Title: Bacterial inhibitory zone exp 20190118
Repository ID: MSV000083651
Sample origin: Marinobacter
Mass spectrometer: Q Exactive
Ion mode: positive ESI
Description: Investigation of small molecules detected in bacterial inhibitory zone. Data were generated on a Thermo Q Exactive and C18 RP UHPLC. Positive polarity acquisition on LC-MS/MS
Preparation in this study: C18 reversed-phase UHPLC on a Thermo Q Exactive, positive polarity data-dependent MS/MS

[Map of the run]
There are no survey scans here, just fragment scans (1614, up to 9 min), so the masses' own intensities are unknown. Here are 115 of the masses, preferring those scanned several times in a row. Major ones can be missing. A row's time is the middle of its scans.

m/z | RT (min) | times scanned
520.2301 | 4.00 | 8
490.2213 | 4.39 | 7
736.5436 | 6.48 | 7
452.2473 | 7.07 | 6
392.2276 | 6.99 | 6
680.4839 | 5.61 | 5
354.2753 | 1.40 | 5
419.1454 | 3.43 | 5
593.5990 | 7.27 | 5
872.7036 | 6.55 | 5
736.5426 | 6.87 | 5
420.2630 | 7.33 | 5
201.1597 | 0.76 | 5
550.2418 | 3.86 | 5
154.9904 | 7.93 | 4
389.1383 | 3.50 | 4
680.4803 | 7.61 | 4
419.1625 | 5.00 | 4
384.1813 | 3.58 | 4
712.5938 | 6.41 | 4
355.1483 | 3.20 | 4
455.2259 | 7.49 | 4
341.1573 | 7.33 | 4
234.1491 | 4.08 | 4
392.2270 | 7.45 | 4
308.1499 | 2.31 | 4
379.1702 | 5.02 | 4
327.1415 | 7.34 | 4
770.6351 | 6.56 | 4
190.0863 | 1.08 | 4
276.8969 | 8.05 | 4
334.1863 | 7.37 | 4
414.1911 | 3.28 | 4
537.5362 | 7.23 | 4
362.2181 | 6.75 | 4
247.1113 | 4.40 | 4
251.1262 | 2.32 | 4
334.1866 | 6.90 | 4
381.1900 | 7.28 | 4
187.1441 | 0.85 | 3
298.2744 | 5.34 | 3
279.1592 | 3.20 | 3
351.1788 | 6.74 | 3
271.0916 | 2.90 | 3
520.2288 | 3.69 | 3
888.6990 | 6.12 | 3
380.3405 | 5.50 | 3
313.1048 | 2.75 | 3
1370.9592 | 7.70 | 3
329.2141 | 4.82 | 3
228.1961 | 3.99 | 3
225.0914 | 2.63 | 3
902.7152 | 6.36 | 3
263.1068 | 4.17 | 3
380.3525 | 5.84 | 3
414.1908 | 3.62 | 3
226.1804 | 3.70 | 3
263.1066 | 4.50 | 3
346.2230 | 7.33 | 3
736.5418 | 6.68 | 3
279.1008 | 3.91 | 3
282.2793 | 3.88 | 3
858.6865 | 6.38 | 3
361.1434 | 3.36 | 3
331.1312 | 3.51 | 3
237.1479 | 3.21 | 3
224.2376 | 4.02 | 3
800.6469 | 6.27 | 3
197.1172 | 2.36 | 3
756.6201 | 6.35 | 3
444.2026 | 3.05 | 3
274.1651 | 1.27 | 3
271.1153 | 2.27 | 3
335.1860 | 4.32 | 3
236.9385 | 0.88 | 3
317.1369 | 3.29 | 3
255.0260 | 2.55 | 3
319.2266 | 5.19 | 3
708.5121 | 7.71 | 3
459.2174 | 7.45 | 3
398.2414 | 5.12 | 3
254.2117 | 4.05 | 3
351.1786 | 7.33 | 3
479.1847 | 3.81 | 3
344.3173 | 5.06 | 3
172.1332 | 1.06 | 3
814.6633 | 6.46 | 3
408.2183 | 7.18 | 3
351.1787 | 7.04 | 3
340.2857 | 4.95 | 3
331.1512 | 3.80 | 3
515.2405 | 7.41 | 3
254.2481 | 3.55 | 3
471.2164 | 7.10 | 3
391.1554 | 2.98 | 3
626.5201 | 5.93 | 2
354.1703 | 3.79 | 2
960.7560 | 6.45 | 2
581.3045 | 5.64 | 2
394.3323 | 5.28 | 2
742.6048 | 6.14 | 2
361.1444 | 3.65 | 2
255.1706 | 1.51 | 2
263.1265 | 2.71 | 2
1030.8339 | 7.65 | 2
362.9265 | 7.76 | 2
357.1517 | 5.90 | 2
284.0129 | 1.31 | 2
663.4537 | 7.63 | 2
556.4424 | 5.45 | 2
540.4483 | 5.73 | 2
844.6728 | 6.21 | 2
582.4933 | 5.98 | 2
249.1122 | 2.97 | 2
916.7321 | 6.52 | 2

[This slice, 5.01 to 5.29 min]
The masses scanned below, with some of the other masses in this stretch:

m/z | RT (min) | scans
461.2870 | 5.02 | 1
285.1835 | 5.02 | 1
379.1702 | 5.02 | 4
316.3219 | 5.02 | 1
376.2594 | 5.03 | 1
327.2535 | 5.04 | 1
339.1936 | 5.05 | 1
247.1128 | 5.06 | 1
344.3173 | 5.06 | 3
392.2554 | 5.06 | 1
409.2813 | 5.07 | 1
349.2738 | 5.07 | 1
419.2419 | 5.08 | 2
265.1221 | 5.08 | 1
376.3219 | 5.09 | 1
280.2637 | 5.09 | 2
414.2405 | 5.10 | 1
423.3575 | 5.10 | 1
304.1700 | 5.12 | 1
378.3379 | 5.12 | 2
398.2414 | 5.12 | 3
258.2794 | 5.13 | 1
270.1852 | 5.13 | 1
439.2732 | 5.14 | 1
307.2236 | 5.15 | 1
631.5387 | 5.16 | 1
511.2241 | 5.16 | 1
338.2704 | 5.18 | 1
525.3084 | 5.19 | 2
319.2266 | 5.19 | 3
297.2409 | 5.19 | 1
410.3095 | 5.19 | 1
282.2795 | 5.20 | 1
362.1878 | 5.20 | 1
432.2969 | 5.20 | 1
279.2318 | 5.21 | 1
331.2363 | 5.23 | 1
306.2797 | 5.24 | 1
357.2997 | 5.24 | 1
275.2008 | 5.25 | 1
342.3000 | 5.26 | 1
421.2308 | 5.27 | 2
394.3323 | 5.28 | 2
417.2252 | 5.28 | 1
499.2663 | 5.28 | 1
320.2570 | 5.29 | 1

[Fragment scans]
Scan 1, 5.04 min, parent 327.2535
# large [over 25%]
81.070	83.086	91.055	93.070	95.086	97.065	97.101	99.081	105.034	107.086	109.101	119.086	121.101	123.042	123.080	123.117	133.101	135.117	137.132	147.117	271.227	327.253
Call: Composition C19H35O4+; not identified further.
Fragment ions:
81.070 = C6H9+
83.086 = C6H11+
91.055 = C7H7+
93.070 = C7H9+
95.086 = C7H11+
97.065 = C6H9O+
97.101 = C7H13+
99.081 = C6H11O+
105.034 = C7H5O+
107.086 = C8H11+
109.101 = C8H13+
119.086 = C9H11+
121.101 = C9H13+
123.080 = C8H11O+
123.117 = C9H15+
133.101 = C10H13+
135.117 = C10H15+
137.132 = C10H17+
147.117 = C11H15+
271.227 = C16H31O3+
327.253 = precursor

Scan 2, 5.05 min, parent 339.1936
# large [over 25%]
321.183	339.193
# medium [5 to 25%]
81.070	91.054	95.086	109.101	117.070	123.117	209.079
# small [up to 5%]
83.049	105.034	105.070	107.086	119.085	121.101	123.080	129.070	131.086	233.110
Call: Ion C20H28NaO3+, likely [M+Na]+ of C20H28O3; structure open.
Fragment ions:
81.070 = C6H9+
91.054 = C7H7+
95.086 = C7H11+
109.101 = C8H13+
117.070 = C9H9+
121.101 = C9H13+
123.080 = C8H11O+
123.117 = C9H15+
129.070 = C10H9+
321.183 = C20H26NaO2+
339.193 = precursor

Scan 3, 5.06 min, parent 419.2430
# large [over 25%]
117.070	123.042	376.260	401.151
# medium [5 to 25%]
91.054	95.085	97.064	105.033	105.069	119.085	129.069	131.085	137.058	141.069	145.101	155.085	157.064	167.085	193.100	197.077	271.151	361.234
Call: By mass alone: 145.101 C11H13+, 141.069 C11H9+, 119.085 C9H11+, 117.070 C9H9+, 105.069 C8H9+, 95.085 C7H11+, 91.054 C7H7+. Often a marker: 91.054 (benzyl or tropylium); isomers are possible. No formula scored well. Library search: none.

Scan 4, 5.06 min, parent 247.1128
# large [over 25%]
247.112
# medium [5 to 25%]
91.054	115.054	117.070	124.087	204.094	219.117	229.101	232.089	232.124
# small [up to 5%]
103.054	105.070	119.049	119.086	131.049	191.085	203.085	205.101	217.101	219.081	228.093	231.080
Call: Ion C18H15O+, likely [M+H]+ of C18H14O; structure open.
Fragment ions:
91.054 = C7H7+
103.054 = C8H7+
105.070 = C8H9+
115.054 = C9H7+
117.070 = C9H9+
119.049 = C8H7O+
131.049 = C9H7O+
191.085 = C15H11+
203.085 = C16H11+
204.094 = C16H12+•
205.101 = C16H13+
217.101 = C17H13+
219.081 = C16H11O+
219.117 = C17H15+
229.101 = C18H13+
231.080 = C17H11O+
232.089 = C17H12O+•
247.112 = precursor

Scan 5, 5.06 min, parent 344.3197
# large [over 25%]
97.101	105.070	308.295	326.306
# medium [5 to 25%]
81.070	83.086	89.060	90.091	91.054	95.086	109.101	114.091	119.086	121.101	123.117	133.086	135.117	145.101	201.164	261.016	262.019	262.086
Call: By mass alone: 135.117 C10H15+, 123.117 C9H15+, 121.101 C9H13+, 119.086 C9H11+, 109.101 C8H13+, 105.070 C8H9+, 97.101 C7H13+, 95.086 C7H11+, 91.054 C7H7+, 90.091 C4H12NO+, 89.060 C4H9O2+, 83.086 C6H11+, 81.070 C6H9+. Often a marker: 91.054 (benzyl or tropylium); isomers are possible. No formula scored well. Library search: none.

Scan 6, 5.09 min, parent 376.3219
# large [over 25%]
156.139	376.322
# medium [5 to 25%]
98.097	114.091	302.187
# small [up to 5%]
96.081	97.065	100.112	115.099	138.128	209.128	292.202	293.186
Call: By mass alone: 100.112 C6H14N+, 98.097 C6H12N+. Formula candidates: C24H42NO2+ 0.36. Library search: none.

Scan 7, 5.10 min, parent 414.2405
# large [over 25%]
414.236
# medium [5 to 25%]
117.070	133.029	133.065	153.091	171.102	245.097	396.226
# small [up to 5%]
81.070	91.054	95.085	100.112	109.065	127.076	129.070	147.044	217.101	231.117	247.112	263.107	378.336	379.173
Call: By mass alone: 129.070 C10H9+, 117.070 C9H9+, 100.112 C6H14N+, 95.085 C7H11+, 91.054 C7H7+, 81.070 C6H9+. Often a marker: 91.054 (benzyl or tropylium); isomers are possible. No formula scored well. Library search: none.

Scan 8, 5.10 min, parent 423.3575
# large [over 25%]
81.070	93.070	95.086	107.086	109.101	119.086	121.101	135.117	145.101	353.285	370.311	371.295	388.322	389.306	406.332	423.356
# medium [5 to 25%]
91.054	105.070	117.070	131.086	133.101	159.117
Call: Precursor loses NH3 to 406.332, H2O + NH3 to 388.322. Formula candidates: C25H47N2O3+ 0.94. If right, neutral C25H46N2O3, [M+H]+. If C25H47N2O3+: peaks explained: 406.332 C25H44NO3+, 388.322 C25H42NO2+, 370.311 C25H40NO+, 159.117 C12H15+, 145.101 C11H13+, 135.117 C10H15+, 133.101 C10H13+, 131.086 C10H11+, 121.101 C9H13+, 119.086 C9H11+, 117.070 C9H9+, 109.101 C8H13+, 107.086 C8H11+, 105.070 C8H9+, 95.086 C7H11+, 93.070 C7H9+, 91.054 C7H7+, 81.070 C6H9+. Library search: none.

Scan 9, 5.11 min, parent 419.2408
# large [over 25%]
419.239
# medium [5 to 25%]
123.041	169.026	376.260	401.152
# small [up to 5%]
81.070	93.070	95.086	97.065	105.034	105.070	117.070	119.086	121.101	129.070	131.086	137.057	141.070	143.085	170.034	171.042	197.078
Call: By mass alone: 143.085 C11H11+, 141.070 C11H9+, 131.086 C10H11+, 129.070 C10H9+, 121.101 C9H13+, 119.086 C9H11+, 117.070 C9H9+, 105.070 C8H9+, 95.086 C7H11+, 93.070 C7H9+, 81.070 C6H9+. No formula scored well. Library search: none.

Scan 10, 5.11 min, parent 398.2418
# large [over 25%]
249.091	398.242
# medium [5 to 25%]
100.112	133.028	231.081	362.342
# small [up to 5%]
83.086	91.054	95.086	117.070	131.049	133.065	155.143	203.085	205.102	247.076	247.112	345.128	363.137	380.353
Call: Composition C21H33N3NaO3+; not identified further. Another ion of the same compound would help confirm this.

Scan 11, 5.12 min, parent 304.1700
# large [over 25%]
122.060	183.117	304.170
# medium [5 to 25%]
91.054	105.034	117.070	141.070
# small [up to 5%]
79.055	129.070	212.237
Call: Ion C21H22NO+, likely [M+H]+ of C21H21NO; structure open.
Fragment ions:
79.055 = C6H7+
91.054 = C7H7+
105.034 = C7H5O+
117.070 = C9H9+
122.060 = C7H8NO+
129.070 = C10H9+
141.070 = C11H9+
183.117 = C14H15+
304.170 = precursor

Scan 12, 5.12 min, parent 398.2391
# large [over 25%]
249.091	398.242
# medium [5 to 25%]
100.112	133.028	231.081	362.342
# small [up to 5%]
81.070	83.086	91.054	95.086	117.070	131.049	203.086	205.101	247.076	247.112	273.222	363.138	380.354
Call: By mass alone: 117.070 C9H9+, 100.112 C6H14N+. No formula scored well. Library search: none.

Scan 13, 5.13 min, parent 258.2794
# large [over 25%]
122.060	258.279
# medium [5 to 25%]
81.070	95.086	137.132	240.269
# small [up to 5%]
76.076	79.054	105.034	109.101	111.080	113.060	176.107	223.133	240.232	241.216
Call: Composition C16H36NO+; not identified further.

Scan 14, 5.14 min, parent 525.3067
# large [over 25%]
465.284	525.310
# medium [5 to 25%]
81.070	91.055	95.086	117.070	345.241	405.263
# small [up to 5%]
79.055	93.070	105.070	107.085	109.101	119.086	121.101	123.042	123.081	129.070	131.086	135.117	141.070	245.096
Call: Precursor loses C2H4O2 to 465.284. By mass alone: 141.070 C11H9+, 135.117 C10H15+, 131.086 C10H11+, 129.070 C10H9+, 121.101 C9H13+, 119.086 C9H11+, 117.070 C9H9+, 109.101 C8H13+, 107.085 C8H11+, 105.070 C8H9+, 95.086 C7H11+, 93.070 C7H9+, 91.055 C7H7+, 81.070 C6H9+, 79.055 C6H7+. Often a marker: 91.055 (benzyl or tropylium); isomers are possible. Formula candidates: C28H45O9+ 0.47. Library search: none.

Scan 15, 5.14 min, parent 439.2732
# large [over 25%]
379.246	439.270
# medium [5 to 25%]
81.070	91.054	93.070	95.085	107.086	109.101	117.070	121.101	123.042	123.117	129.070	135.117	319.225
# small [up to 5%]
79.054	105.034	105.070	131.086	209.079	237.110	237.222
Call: By mass alone: 135.117 C10H15+, 131.086 C10H11+, 129.070 C10H9+, 123.117 C9H15+, 121.101 C9H13+, 117.070 C9H9+, 109.101 C8H13+, 107.086 C8H11+, 105.070 C8H9+, 95.085 C7H11+, 93.070 C7H9+, 91.054 C7H7+, 81.070 C6H9+, 79.054 C6H7+. Often a marker: 91.054 (benzyl or tropylium); isomers are possible. No formula scored well. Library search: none.

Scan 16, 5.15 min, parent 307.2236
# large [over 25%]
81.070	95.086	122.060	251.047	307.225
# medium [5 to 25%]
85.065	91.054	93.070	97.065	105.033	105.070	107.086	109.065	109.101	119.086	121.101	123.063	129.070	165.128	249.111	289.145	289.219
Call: By mass alone: 109.101 C8H13+, 107.086 C8H11+, 105.070 C8H9+, 95.086 C7H11+, 93.070 C7H9+, 91.054 C7H7+, 81.070 C6H9+. No formula scored well. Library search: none.

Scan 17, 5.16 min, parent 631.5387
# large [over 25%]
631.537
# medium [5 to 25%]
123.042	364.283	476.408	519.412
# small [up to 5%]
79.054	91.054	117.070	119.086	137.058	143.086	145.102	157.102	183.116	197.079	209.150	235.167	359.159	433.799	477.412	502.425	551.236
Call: By mass alone: 157.102 C12H13+, 145.102 C11H13+, 143.086 C11H11+, 119.086 C9H11+, 117.070 C9H9+, 91.054 C7H7+, 79.054 C6H7+. Often a marker: 91.054 (benzyl or tropylium); isomers are possible. No formula scored well. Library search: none.

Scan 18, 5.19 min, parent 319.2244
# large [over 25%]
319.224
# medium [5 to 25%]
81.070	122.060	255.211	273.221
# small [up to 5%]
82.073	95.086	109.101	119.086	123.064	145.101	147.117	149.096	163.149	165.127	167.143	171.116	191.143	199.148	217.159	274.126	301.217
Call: Tentative composition C18H32NaO3+.
Fragment ions:
81.070 = C6H9+
95.086 = C7H11+
109.101 = C8H13+
119.086 = C9H11+
145.101 = C11H13+
147.117 = C11H15+
149.096 = C10H13O+
163.149 = C12H19+
165.127 = C11H17O+
167.143 = C11H19O+
171.116 = C13H15+
191.143 = C13H19O+
199.148 = C15H19+
217.159 = C15H21O+
319.224 = precursor

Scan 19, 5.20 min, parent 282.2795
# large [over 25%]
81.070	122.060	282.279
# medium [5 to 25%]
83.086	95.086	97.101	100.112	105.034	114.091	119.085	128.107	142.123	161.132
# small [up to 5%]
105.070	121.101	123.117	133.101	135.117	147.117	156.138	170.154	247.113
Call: Ion C18H36NO+, likely [M+H]+ of C18H35NO; structure open.
Fragment ions:
81.070 = C6H9+
83.086 = C6H11+
95.086 = C7H11+
97.101 = C7H13+
100.112 = C6H14N+
105.070 = C8H9+
114.091 = C6H12NO+
119.085 = C9H11+
121.101 = C9H13+
123.117 = C9H15+
128.107 = C7H14NO+
133.101 = C10H13+
135.117 = C10H15+
142.123 = C8H16NO+
147.117 = C11H15+
156.138 = C9H18NO+
170.154 = C10H20NO+
282.279 = precursor

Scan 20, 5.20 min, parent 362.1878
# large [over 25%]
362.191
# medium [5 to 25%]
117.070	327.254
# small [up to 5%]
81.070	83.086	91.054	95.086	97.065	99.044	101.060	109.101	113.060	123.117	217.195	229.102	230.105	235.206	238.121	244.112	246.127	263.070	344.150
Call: By mass alone: 123.117 C9H15+, 117.070 C9H9+, 109.101 C8H13+, 95.086 C7H11+, 91.054 C7H7+, 83.086 C6H11+, 81.070 C6H9+. No formula scored well. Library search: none.

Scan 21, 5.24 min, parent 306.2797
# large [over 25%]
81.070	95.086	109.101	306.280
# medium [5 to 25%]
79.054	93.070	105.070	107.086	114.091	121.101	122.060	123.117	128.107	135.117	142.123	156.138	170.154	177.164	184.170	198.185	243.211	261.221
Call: A weak lead: FA 18:3 amide of dimethylamine, C20H35NO, [M+H]+.
Fragment ions:
79.054 = C6H7+
81.070 = C6H9+
93.070 = C7H9+
95.086 = C7H11+
105.070 = C8H9+
107.086 = C8H11+
109.101 = C8H13+
114.091 = C6H12NO+
121.101 = C9H13+
122.060 = C7H8NO+
123.117 = C9H15+
128.107 = C7H14NO+
135.117 = C10H15+
142.123 = C8H16NO+
156.138 = C9H18NO+
170.154 = C10H20NO+
177.164 = C13H21+
184.170 = C11H22NO+
198.185 = C12H24NO+
243.211 = C18H27+
261.221 = C18H29O+
306.280 = precursor

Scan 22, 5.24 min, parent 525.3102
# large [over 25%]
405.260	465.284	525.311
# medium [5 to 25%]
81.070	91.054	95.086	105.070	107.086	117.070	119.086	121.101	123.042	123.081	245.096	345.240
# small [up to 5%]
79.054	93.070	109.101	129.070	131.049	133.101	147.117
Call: By mass alone: 147.117 C11H15+, 133.101 C10H13+, 129.070 C10H9+, 121.101 C9H13+, 119.086 C9H11+, 117.070 C9H9+, 109.101 C8H13+, 107.086 C8H11+, 105.070 C8H9+, 95.086 C7H11+, 93.070 C7H9+, 91.054 C7H7+, 81.070 C6H9+, 79.054 C6H7+. Often a marker: 91.054 (benzyl or tropylium); isomers are possible. No formula scored well. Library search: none.

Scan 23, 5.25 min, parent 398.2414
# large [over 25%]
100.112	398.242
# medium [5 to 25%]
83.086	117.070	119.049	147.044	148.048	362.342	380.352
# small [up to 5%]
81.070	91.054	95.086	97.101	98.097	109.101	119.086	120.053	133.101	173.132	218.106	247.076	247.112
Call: By mass alone: 173.132 C13H17+, 133.101 C10H13+, 119.086 C9H11+, 117.070 C9H9+, 109.101 C8H13+, 100.112 C6H14N+, 98.097 C6H12N+, 97.101 C7H13+, 95.086 C7H11+, 91.054 C7H7+, 83.086 C6H11+, 81.070 C6H9+. No formula scored well. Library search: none.

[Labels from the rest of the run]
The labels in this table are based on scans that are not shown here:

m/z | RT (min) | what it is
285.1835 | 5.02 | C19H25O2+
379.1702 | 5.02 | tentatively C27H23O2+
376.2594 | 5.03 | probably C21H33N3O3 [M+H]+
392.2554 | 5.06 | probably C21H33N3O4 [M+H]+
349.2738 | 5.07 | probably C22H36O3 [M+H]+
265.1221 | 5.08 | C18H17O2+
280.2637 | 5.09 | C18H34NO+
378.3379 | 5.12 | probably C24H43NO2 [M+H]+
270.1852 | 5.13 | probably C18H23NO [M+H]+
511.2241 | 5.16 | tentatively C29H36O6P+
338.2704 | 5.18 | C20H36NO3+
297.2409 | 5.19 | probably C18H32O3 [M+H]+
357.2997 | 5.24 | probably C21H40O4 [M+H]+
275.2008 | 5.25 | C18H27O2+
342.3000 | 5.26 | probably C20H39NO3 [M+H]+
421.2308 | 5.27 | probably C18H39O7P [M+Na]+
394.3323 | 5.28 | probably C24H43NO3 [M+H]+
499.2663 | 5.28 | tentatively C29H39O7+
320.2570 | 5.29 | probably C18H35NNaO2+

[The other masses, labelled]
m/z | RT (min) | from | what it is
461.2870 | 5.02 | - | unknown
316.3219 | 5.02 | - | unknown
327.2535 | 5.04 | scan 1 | C19H35O4+
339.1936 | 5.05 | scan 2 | probably C20H28O3 [M+Na]+
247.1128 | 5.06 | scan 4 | probably C18H14O [M+H]+
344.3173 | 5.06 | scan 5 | unknown
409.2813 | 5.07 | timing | probably [M+NH4]+ of the molecule that gives 392.2554 (C21H33N3O4)
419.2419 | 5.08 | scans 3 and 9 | unknown
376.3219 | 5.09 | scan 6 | unknown
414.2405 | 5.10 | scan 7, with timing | probably [M+Na]+ of the molecule that gives 392.2554 (C21H33N3O4)
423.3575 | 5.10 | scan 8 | unknown
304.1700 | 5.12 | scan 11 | probably C21H21NO [M+H]+
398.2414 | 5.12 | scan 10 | probably C21H33N3NaO3+
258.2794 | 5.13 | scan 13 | probably C16H36NO+
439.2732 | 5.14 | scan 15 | unknown
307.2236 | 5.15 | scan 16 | unknown
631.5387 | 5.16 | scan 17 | unknown
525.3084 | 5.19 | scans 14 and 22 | unknown
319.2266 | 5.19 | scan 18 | tentatively C18H32NaO3+
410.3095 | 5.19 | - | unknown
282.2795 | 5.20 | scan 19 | probably C18H35NO [M+H]+
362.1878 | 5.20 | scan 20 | unknown
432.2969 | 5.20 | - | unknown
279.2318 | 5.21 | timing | probably [M+H-H2O]+ of the molecule that gives 297.2409 (C18H32O3)
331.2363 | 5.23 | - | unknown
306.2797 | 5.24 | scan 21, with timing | tentatively FA 18:3 amide of dimethylamine, C20H35NO [M+H]+, though it may just be [M+H-2H2O]+ of the molecule that gives 342.3000 (C20H39NO3)
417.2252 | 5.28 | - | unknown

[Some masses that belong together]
- At 5.06 min, 3 masses probably come from one molecule, C21H33N3O4: 392.2554 [M+H]+, 414.2405 [M+Na]+ and 409.2813 [M+NH4]+.
- At 5.19 min, 2 masses probably come from one molecule, C18H32O3: 297.2409 [M+H]+ and 279.2318 [M+H-H2O]+.